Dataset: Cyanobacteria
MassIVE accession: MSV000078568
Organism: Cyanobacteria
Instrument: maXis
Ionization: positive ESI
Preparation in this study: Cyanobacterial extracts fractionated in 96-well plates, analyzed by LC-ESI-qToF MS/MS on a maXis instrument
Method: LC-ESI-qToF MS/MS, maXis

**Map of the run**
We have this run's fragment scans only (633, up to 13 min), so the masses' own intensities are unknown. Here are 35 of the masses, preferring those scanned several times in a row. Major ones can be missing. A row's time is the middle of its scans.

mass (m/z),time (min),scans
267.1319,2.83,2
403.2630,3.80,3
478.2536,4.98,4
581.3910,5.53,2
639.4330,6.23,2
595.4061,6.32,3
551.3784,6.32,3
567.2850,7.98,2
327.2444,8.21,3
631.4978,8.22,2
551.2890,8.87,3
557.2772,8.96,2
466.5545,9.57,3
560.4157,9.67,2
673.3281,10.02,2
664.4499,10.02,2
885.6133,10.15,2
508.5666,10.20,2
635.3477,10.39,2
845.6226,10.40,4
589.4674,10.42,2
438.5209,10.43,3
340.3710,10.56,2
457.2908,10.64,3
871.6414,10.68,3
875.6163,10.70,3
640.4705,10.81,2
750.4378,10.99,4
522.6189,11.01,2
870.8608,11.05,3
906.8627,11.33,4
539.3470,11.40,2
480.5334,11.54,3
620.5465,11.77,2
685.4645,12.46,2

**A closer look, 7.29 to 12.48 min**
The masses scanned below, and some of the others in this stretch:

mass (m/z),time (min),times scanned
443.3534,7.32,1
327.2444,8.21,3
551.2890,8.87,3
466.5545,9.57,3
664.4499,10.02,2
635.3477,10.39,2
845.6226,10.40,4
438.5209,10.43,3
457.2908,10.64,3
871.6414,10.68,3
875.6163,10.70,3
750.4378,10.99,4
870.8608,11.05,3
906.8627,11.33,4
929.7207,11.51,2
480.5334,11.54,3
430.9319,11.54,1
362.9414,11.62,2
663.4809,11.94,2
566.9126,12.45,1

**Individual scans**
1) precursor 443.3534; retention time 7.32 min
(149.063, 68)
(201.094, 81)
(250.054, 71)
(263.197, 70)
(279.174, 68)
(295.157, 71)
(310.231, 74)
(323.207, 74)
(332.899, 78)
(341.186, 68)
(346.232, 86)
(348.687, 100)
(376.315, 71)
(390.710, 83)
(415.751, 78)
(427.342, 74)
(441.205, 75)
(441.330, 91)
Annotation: Tentative composition C29H47O3+. A better scan would help confirm this. Much of the strong signal is not assigned to this ion.

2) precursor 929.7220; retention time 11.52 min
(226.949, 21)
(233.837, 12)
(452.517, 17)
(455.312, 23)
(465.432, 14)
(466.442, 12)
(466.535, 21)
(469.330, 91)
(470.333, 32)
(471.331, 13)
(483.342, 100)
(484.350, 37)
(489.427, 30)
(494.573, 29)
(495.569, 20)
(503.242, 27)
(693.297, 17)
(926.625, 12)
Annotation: Tentative composition C48H101N2O14+. Another ion of the same compound would help confirm this. Confidence 0.70.
Peaks:
484.350 C23H50NO9+
466.535 C32H68N+
466.442 C33H56N+
465.432 C30H57O3+
452.517 C31H66N+

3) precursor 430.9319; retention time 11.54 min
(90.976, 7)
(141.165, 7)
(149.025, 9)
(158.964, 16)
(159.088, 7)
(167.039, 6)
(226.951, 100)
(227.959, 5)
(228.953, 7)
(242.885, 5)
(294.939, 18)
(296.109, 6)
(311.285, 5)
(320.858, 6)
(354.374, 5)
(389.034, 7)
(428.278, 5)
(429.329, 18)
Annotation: Reads as inorganic or metal-containing ion. A better scan would help confirm this. Confidence 0.65.

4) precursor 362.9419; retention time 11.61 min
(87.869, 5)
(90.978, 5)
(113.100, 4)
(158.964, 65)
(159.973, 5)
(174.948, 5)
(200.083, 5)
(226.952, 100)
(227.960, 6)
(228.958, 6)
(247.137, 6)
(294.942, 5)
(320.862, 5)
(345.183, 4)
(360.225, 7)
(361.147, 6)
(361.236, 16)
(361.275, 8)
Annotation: Reads as inorganic or metal-containing ion. Confidence 0.80.

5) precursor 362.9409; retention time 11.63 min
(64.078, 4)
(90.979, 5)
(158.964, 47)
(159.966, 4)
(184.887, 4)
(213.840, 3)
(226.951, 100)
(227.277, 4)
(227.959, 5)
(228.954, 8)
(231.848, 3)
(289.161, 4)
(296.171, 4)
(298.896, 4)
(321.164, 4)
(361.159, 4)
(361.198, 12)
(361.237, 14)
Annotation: Reads as inorganic or metal-containing ion. Confidence 0.80.

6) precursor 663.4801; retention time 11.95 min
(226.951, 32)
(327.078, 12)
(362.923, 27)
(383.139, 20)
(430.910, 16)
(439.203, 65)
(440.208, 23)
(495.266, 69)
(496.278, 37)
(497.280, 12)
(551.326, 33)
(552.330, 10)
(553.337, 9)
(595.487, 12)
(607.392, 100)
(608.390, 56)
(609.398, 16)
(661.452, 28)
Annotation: Tentative composition C37H68NaO8+. The call may need more than this one scan. Much of the strong signal is not assigned to this ion.

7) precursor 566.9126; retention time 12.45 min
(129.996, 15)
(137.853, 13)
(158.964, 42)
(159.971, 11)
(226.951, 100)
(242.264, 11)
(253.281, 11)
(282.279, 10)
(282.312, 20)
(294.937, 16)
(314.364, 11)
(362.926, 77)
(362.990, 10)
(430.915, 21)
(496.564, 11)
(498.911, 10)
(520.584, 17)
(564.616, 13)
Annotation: Reads as inorganic or metal-containing ion. A better scan would help confirm this. Confidence 0.72.

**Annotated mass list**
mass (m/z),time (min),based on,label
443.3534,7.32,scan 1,tentatively C29H47O3+ (the spectrum may be mixed)
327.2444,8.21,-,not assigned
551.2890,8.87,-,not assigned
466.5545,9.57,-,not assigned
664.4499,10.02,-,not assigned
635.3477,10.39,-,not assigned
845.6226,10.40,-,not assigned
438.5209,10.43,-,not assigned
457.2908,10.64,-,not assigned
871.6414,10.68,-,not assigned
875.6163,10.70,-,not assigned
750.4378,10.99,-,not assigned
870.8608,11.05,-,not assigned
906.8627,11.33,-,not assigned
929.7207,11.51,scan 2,tentatively C48H101N2O14+
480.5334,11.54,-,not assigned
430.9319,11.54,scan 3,probably an inorganic or metal-containing ion
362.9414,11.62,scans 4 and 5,probably an inorganic or metal-containing ion
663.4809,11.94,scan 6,tentatively C37H68NaO8+ (the spectrum may be mixed)
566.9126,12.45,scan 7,probably an inorganic or metal-containing ion